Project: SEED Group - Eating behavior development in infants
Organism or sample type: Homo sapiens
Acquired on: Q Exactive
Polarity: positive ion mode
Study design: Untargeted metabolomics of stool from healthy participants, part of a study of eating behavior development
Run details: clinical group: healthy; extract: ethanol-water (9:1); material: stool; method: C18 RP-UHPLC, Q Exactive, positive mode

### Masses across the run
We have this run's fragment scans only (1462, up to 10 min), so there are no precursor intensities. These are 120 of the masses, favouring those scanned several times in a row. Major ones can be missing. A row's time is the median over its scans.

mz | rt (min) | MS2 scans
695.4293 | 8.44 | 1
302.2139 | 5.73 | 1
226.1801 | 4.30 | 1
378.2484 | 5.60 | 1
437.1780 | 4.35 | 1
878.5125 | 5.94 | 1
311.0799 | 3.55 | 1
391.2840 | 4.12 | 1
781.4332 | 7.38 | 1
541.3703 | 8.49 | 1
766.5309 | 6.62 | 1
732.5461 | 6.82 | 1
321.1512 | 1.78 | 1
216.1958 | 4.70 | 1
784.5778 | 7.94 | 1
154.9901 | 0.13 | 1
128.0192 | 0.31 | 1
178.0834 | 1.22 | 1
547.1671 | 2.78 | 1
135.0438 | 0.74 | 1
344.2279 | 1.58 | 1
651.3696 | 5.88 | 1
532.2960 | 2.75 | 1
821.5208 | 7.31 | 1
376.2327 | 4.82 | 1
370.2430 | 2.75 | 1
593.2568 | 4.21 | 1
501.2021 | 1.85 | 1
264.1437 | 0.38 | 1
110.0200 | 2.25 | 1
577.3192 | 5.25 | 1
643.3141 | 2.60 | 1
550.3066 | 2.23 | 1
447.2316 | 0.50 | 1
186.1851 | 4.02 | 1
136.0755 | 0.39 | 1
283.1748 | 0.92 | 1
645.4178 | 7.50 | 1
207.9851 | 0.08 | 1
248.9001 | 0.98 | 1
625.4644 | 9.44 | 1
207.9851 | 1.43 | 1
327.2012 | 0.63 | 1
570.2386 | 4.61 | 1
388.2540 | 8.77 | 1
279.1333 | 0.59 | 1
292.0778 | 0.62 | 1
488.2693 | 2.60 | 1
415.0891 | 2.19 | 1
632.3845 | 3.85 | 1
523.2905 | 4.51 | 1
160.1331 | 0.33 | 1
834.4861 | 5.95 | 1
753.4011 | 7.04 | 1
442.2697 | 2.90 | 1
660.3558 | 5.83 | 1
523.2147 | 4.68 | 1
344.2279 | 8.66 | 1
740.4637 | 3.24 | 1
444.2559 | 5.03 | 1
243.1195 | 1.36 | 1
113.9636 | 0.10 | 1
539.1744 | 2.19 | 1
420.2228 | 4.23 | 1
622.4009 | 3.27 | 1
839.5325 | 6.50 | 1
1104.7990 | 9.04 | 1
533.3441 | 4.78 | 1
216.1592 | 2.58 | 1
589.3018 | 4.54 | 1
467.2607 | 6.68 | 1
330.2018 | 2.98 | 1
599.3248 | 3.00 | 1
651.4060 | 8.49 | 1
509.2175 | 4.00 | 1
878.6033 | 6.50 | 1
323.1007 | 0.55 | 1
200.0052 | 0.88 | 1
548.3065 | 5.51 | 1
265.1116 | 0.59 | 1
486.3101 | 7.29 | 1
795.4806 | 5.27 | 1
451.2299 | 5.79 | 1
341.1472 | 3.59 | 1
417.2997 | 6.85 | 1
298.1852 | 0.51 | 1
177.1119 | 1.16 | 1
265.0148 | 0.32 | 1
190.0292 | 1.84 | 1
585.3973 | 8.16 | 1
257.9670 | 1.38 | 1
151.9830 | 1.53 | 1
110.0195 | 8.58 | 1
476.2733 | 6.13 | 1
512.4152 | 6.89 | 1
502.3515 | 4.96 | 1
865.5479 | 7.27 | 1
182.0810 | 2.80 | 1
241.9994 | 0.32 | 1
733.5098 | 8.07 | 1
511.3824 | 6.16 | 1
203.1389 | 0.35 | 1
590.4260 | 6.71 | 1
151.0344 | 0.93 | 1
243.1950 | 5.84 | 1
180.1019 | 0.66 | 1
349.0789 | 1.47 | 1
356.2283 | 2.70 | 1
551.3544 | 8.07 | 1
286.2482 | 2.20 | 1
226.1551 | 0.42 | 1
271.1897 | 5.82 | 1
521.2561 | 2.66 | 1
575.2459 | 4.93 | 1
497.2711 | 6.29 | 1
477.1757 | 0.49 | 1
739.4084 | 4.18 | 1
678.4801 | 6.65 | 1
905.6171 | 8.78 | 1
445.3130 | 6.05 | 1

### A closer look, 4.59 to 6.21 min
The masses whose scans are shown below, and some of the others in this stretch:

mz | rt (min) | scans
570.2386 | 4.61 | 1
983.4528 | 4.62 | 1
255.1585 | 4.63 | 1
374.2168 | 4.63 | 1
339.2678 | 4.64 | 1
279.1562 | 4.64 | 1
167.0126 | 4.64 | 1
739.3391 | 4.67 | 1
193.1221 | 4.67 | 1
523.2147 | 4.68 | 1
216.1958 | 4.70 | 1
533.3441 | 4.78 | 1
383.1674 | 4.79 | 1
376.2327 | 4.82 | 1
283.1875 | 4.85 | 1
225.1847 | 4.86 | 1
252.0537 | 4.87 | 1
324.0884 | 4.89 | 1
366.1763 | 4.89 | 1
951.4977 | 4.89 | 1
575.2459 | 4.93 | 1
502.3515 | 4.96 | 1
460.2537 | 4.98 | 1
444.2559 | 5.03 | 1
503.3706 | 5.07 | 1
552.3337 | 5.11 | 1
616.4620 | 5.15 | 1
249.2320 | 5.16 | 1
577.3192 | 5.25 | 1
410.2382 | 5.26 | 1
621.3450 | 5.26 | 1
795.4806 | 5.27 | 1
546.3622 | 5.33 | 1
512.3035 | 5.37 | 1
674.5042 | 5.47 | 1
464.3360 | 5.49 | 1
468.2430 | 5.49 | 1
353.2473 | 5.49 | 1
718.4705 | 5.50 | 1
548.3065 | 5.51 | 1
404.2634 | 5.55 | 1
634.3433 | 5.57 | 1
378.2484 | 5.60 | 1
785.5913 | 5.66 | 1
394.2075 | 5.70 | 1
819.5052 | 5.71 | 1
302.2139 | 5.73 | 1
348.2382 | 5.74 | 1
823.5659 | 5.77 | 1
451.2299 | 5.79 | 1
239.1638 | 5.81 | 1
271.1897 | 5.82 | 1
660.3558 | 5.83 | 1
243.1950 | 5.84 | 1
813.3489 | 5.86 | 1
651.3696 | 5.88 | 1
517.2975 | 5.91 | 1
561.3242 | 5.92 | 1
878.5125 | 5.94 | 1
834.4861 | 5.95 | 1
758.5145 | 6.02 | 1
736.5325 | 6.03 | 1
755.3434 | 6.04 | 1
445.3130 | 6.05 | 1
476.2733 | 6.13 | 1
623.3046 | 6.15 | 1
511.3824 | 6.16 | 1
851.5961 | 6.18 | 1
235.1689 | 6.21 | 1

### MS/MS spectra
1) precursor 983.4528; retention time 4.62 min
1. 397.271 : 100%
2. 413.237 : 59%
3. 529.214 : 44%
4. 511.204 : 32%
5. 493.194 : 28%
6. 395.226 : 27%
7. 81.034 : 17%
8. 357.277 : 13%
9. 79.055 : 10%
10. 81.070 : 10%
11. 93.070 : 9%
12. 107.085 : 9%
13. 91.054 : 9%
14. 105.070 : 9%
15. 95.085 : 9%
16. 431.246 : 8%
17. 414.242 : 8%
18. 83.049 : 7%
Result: Low-mass fragments fit 107.085 C8H11+, 105.070 C8H9+, 95.085 C7H11+, 93.070 C7H9+, 91.054 C7H7+, 83.049 C5H7O+, 81.070 C6H9+, 81.034 C5H5O+, 79.055 C6H7+. No confident formula. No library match.

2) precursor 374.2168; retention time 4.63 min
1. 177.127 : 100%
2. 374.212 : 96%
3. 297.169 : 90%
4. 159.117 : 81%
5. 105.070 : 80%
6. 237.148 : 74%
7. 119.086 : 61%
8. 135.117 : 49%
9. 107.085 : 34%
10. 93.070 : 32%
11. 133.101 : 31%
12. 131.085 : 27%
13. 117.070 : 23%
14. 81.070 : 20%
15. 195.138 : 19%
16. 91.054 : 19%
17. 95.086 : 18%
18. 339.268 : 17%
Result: Ranked ion formulas (unconfirmed): C18H32NO7+ 0.84. If C18H32NO7+: fragment formulas: 297.169 C16H25O5+, 237.148 C14H21O3+, 195.138 C12H19O2+, 177.127 C12H17O+, 159.117 C12H15+, 135.117 C10H15+, 131.085 C10H11+, 119.086 C9H11+, 117.070 C9H9+, 107.085 C8H11+, 105.070 C8H9+, 95.086 C7H11+, 93.070 C7H9+, 91.054 C7H7+, 81.070 C6H9+. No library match. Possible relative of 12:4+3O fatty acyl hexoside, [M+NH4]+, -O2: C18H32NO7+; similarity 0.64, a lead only.

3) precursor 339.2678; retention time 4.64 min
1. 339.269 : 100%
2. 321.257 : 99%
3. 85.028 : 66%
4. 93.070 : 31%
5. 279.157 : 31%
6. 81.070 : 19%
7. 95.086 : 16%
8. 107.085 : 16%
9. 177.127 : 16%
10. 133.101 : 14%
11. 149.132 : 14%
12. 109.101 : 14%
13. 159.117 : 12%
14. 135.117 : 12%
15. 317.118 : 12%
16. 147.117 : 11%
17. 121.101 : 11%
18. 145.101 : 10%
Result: Tentative composition C24H35O+. Confidence 0.59.
Annotated peaks:
- 81.070 C6H9+
- 93.070 C7H9+
- 95.086 C7H11+
- 107.085 C8H11+
- 109.101 C8H13+
- 121.101 C9H13+
- 135.117 C10H15+
- 145.101 C11H13+
- 147.117 C11H15+
- 149.132 C11H17+
- 159.117 C12H15+
- 177.127 C12H17O+
- 321.257 C24H33+ loss of H2O
- 339.269 C24H35O+ (precursor)

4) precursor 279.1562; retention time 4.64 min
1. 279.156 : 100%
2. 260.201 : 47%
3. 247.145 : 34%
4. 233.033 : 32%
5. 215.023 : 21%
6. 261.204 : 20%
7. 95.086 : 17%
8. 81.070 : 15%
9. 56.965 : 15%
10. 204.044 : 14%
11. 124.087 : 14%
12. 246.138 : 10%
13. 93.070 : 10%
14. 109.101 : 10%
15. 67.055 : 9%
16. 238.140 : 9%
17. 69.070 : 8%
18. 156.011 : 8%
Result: Low-mass fragments fit 124.087 C6H10N3+, 109.101 C8H13+, 95.086 C7H11+, 93.070 C7H9+, 81.070 C6H9+, 69.070 C5H9+, 67.055 C5H7+. No confident formula. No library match.

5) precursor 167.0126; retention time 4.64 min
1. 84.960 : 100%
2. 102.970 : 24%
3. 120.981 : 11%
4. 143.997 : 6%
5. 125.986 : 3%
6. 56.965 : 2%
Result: Likely inorganic or metal-containing ion. Confidence 0.80.

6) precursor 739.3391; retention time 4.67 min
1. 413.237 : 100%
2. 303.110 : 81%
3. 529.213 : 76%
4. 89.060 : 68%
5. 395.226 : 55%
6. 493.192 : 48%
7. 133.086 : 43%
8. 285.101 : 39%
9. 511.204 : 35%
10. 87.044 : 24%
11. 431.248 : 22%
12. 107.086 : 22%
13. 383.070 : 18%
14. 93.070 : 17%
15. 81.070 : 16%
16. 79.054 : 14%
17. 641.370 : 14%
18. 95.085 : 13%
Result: Low-mass fragments fit 107.086 C8H11+, 95.085 C7H11+, 93.070 C7H9+, 89.060 C4H9O2+, 87.044 C4H7O2+, 81.070 C6H9+, 79.054 C6H7+. No confident formula. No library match.

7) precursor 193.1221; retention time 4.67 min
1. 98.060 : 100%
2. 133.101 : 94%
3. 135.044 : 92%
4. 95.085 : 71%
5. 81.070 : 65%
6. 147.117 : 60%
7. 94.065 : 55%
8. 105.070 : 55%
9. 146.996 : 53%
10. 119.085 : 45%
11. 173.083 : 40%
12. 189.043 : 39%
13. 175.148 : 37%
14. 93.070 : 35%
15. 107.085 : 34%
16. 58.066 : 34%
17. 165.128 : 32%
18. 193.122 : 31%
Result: Ion formula C12H17O2+; adduct and structure open. Confidence 0.99.
Annotated peaks:
- 81.070 C6H9+
- 93.070 C7H9+
- 95.085 C7H11+ loss of C5H6O2
- 105.070 C8H9+ loss of C4H8O2
- 107.085 C8H11+ loss of C4H6O2
- 119.085 C9H11+ loss of C3H6O2
- 135.044 C8H7O2+ loss of C4H10
- 147.117 C11H15+ loss of CH2O2
- 165.128 C11H17O+ loss of CO
- 193.122 C12H17O2+ (precursor)

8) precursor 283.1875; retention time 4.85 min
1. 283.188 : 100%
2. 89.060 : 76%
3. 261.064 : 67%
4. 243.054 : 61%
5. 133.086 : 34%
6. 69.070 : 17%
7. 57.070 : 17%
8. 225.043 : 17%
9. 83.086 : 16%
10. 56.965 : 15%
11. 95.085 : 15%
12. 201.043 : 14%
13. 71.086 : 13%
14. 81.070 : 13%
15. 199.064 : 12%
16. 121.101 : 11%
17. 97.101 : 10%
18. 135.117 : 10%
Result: Ion C14H28NaO4+, likely [M+Na]+ of C14H28O4; structure open. A better scan would help confirm this. Confidence 0.74.
Annotated peaks:
- 57.070 C4H9+
- 69.070 C5H9+
- 71.086 C5H11+
- 81.070 C6H9+
- 83.086 C6H11+
- 95.085 C7H11+
- 97.101 C7H13+
- 121.101 C9H13+
- 135.117 C10H15+
- 283.188 C14H28NaO4+ (precursor)

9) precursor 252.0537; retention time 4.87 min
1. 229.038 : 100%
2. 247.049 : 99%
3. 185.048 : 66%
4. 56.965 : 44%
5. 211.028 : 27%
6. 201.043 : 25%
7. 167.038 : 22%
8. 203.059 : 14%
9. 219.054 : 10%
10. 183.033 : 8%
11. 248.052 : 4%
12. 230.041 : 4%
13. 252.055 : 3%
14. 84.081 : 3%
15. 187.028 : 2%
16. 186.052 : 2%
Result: Likely calcium adduct ion: CaC10H14NO4+. Confidence 0.74.

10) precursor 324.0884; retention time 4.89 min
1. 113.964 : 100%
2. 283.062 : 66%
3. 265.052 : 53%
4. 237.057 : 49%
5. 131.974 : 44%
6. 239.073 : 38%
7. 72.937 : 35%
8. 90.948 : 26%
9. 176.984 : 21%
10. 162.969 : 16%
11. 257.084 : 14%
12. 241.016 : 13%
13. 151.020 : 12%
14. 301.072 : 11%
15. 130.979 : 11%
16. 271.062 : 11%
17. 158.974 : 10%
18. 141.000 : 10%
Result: No confident formula. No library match.

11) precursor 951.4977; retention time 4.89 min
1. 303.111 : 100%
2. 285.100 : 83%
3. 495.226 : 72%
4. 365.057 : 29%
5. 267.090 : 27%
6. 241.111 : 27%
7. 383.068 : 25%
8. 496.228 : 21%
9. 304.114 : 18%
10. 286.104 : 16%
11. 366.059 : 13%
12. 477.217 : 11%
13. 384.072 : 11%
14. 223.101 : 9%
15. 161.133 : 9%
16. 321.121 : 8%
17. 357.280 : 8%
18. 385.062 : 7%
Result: Low-mass fragments fit 161.133 C12H17+. No confident formula. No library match.

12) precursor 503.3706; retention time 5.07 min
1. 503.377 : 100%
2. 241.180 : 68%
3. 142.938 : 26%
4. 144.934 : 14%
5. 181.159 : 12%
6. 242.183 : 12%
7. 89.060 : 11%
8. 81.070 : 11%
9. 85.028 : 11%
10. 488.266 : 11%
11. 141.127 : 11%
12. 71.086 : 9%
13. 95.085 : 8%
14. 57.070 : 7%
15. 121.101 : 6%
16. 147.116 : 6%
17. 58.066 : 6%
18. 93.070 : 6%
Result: Low-mass fragments fit 147.116 C11H15+, 141.127 C9H17O+, 121.101 C9H13+, 95.085 C7H11+, 93.070 C7H9+, 89.060 C4H9O2+, 85.028 C4H5O2+, 81.070 C6H9+, 71.086 C5H11+, 58.066 C3H8N+, 57.070 C4H9+. No confident formula. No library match.

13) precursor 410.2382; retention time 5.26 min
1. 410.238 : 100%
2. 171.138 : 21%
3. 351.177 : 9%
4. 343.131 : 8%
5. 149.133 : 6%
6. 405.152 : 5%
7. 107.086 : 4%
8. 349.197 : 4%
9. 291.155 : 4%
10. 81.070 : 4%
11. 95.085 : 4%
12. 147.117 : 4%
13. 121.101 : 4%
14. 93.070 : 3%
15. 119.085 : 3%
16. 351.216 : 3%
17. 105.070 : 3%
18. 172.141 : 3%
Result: Tentative composition C18H36NO9+. Another ion of the same compound would help confirm this. Confidence 0.58.
Annotated peaks:
- 81.070 C6H9+
- 93.070 C7H9+
- 95.085 C7H11+
- 105.070 C8H9+
- 107.086 C8H11+
- 119.085 C9H11+
- 121.101 C9H13+
- 147.117 C11H15+
- 149.133 C11H17+
- 171.138 C10H19O2+
- 410.238 C18H36NO9+ (precursor)

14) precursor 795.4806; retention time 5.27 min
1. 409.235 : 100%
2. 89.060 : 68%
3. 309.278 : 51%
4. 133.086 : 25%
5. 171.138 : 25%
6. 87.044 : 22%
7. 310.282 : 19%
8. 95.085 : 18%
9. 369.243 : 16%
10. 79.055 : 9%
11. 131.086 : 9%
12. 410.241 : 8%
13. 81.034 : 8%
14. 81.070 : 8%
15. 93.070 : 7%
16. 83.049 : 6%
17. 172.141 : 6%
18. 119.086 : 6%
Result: Tentative composition C48H68NaO8+. Another ion of the same compound would help confirm this. Confidence 0.74.
Annotated peaks:
- 79.055 C6H7+
- 81.034 C5H5O+
- 81.070 C6H9+
- 83.049 C5H7O+
- 87.044 C4H7O2+
- 93.070 C7H9+
- 95.085 C7H11+
- 119.086 C9H11+
- 131.086 C10H11+
- 171.138 C10H19O2+
- 309.278 C20H37O2+
- 369.243 C24H33O3+
- 409.235 C24H34NaO4+

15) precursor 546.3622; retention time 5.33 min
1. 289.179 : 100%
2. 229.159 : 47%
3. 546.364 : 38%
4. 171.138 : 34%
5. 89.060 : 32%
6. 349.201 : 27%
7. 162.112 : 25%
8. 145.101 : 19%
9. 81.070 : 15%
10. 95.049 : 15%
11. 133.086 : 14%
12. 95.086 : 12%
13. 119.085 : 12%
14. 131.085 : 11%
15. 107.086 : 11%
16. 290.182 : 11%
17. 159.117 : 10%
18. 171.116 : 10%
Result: Tentative composition C28H52NO9+. Another ion of the same compound would help confirm this. Confidence 0.62.
Annotated peaks:
- 81.070 C6H9+
- 89.060 C4H9O2+
- 95.049 C6H7O+
- 95.086 C7H11+
- 107.086 C8H11+
- 119.085 C9H11+
- 131.085 C10H11+
- 145.101 C11H13+
- 159.117 C12H15+
- 162.112 C7H16NO3+
- 171.116 C13H15+
- 171.138 C10H19O2+
- 229.159 C16H21O+
- 289.179 C18H25O3+
- 546.364 C28H52NO9+ (precursor)

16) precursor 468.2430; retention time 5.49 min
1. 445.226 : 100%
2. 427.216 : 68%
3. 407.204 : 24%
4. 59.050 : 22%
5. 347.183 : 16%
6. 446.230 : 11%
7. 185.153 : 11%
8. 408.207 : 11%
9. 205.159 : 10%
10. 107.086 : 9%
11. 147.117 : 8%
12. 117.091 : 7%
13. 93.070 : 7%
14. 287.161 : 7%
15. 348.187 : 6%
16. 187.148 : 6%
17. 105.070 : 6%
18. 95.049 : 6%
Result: Low-mass fragments fit 147.117 C11H15+, 117.091 C6H13O2+, 107.086 C8H11+, 105.070 C8H9+, 95.049 C6H7O+, 93.070 C7H9+, 59.050 C3H7O+. No confident formula. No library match.

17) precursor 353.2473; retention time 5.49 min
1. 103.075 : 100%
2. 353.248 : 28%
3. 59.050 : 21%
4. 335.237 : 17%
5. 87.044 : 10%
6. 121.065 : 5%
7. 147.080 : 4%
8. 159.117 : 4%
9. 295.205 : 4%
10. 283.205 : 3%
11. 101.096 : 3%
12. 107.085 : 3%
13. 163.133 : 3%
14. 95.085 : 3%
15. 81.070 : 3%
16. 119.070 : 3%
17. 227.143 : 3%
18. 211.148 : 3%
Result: Tentative composition C24H33O2+. A better scan would help confirm this. Confidence 0.81.
Annotated peaks:
- 59.050 C3H7O+
- 87.044 C4H7O2+
- 103.075 C5H11O2+
- 121.065 C8H9O+
- 147.080 C10H11O+
- 159.117 C12H15+
- 335.237 C24H31O+ loss of H2O
- 353.248 C24H33O2+ (precursor)

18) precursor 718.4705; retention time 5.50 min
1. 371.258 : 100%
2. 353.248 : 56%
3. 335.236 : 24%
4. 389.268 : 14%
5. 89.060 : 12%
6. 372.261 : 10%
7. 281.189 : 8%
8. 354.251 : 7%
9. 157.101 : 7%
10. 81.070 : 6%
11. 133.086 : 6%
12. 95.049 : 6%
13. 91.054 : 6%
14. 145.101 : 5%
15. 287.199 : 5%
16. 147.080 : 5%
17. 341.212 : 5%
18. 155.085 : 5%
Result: Low-mass fragments fit 157.101 C12H13+, 155.085 C12H11+, 145.101 C11H13+, 95.049 C6H7O+, 91.054 C7H7+, 89.060 C4H9O2+, 81.070 C6H9+. No confident formula. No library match.

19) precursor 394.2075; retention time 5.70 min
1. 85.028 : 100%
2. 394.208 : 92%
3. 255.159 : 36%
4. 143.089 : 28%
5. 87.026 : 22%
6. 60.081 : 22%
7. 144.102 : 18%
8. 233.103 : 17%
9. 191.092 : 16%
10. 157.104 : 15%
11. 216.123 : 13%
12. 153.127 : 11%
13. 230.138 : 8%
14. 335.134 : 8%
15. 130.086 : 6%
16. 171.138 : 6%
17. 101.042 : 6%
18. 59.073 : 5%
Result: Ranked ion formulas (unconfirmed): C18H36NO4S2+ 0.72; C17H32NO9+ 0.27. Top candidate: [M+H]+ of C18H35NO4S2. If C18H36NO4S2+: assigned ions: 335.134 C15H27O4S2+, 255.159 C14H23O4+, 233.103 C11H21OS2+, 230.138 C11H20NO4+, 216.123 C10H18NO4+, 191.092 C9H19S2+, 171.138 C10H19O2+, 157.104 C9H17S+, 153.127 C10H17O+, 144.102 C7H14NO2+, 143.089 C8H15S+, 130.086 C6H12NO2+, 101.042 C5H9S+, 87.026 C4H7S+, 85.028 C4H5O2+, 60.081 C3H10N+. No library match. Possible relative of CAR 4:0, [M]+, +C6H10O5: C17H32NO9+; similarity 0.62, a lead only.

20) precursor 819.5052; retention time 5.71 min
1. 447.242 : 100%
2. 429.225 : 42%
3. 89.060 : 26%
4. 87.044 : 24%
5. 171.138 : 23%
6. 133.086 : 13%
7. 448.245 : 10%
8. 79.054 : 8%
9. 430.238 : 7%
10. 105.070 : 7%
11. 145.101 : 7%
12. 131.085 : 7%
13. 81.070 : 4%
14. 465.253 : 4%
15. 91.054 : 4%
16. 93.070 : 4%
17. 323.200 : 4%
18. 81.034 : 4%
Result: Low-mass fragments fit 171.138 C10H19O2+, 145.101 C11H13+, 131.085 C10H11+, 105.070 C8H9+, 89.060 C4H9O2+, 87.044 C4H7O2+, 79.054 C6H7+. No confident formula. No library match.

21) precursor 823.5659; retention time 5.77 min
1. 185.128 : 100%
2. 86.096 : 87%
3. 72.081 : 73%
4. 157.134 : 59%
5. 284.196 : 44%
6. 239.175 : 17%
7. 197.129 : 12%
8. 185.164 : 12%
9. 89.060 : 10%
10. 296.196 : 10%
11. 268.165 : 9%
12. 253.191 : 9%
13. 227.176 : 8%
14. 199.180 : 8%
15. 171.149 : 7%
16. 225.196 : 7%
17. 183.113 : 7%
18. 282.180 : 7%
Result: Low-mass fragments fit 171.149 C9H19N2O+, 157.134 C8H17N2O+, 89.060 C4H9O2+, 86.096 C5H12N+, 72.081 C4H10N+. No confident formula. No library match.

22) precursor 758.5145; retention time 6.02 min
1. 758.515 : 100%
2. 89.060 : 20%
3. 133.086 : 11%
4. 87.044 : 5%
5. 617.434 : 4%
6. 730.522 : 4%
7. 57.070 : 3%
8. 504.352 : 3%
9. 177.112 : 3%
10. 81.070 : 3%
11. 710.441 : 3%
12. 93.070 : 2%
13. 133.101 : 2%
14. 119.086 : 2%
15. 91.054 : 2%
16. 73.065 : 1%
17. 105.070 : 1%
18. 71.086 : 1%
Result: Precursor loses CO to 730.522. Low-mass fragments fit 119.086 C9H11+, 105.070 C8H9+, 93.070 C7H9+, 91.054 C7H7+, 89.060 C4H9O2+, 87.044 C4H7O2+, 81.070 C6H9+, 73.065 C4H9O+, 71.086 C5H11+, 57.070 C4H9+. No confident formula. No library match.

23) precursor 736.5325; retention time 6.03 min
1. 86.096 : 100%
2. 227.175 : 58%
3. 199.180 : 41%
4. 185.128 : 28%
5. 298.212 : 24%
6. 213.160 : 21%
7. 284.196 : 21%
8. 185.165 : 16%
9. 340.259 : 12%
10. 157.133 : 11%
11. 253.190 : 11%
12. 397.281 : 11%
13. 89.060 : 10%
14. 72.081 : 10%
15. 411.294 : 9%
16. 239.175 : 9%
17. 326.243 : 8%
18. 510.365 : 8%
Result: Low-mass fragments fit 157.133 C8H17N2O+, 89.060 C4H9O2+, 86.096 C5H12N+, 72.081 C4H10N+. No confident formula. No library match.

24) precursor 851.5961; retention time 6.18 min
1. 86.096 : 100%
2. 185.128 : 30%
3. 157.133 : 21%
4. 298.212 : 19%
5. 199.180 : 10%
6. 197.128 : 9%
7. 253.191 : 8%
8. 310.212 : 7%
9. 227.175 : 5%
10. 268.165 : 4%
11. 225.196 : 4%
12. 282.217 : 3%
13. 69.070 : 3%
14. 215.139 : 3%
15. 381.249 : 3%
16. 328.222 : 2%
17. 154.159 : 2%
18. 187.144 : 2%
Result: Low-mass fragments fit 157.133 C8H17N2O+, 86.096 C5H12N+. No confident formula. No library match.

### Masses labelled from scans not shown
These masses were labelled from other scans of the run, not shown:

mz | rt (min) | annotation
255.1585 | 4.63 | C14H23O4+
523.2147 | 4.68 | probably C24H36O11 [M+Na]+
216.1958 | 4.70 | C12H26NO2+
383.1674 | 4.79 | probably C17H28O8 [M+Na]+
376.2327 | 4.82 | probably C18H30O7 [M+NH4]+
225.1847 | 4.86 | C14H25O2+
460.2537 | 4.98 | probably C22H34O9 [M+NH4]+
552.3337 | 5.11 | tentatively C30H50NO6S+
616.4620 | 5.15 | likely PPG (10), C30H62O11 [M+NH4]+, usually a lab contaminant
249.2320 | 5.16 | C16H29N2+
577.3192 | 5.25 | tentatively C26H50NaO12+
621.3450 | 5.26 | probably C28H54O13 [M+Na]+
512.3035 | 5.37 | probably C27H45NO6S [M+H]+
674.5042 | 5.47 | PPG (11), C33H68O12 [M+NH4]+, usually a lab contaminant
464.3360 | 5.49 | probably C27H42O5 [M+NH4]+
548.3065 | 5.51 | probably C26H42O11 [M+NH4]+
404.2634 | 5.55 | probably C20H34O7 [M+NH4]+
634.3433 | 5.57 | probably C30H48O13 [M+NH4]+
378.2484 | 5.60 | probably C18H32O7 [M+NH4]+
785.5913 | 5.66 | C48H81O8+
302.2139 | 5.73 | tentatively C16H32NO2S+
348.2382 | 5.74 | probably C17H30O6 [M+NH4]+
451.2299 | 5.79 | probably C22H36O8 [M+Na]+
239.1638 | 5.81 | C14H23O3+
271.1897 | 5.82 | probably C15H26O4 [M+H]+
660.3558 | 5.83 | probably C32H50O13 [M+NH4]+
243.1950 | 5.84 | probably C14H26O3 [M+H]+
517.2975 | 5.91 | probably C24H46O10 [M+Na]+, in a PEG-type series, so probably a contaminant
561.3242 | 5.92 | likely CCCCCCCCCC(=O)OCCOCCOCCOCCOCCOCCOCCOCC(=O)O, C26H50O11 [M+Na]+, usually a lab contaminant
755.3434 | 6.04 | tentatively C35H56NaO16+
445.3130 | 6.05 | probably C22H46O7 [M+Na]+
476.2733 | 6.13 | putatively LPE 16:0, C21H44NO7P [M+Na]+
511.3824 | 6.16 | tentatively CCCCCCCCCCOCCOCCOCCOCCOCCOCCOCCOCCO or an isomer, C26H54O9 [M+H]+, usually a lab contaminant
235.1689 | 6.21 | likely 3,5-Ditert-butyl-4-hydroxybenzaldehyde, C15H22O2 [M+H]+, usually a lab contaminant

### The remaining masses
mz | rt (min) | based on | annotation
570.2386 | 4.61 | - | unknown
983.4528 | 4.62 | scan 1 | unknown
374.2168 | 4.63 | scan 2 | unknown
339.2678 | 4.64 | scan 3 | tentatively C24H35O+
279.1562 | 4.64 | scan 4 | unknown
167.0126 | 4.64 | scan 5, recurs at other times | probably an inorganic or metal-containing ion (perhaps background, or a peak's tail)
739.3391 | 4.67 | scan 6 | unknown
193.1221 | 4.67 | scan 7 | C12H17O2+
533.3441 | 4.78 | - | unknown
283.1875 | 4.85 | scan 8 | probably C14H28O4 [M+Na]+
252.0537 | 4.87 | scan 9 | probably a calcium adduct ion
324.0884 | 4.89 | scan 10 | unknown
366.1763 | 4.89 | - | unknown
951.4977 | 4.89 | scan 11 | unknown
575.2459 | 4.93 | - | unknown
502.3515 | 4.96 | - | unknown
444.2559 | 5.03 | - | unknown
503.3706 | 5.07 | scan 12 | unknown
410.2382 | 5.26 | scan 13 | tentatively C18H36NO9+
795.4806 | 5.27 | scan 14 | tentatively C48H68NaO8+
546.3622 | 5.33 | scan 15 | tentatively C28H52NO9+
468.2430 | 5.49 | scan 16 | unknown
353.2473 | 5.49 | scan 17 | tentatively C24H33O2+
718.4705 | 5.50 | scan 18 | unknown
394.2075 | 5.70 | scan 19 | unknown
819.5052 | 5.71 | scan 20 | unknown
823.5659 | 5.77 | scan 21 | unknown
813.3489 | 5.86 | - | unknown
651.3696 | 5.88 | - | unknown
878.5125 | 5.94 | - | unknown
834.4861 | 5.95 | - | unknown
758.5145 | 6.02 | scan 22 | unknown
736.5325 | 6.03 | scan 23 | unknown
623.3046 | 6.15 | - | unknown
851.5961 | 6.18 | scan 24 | unknown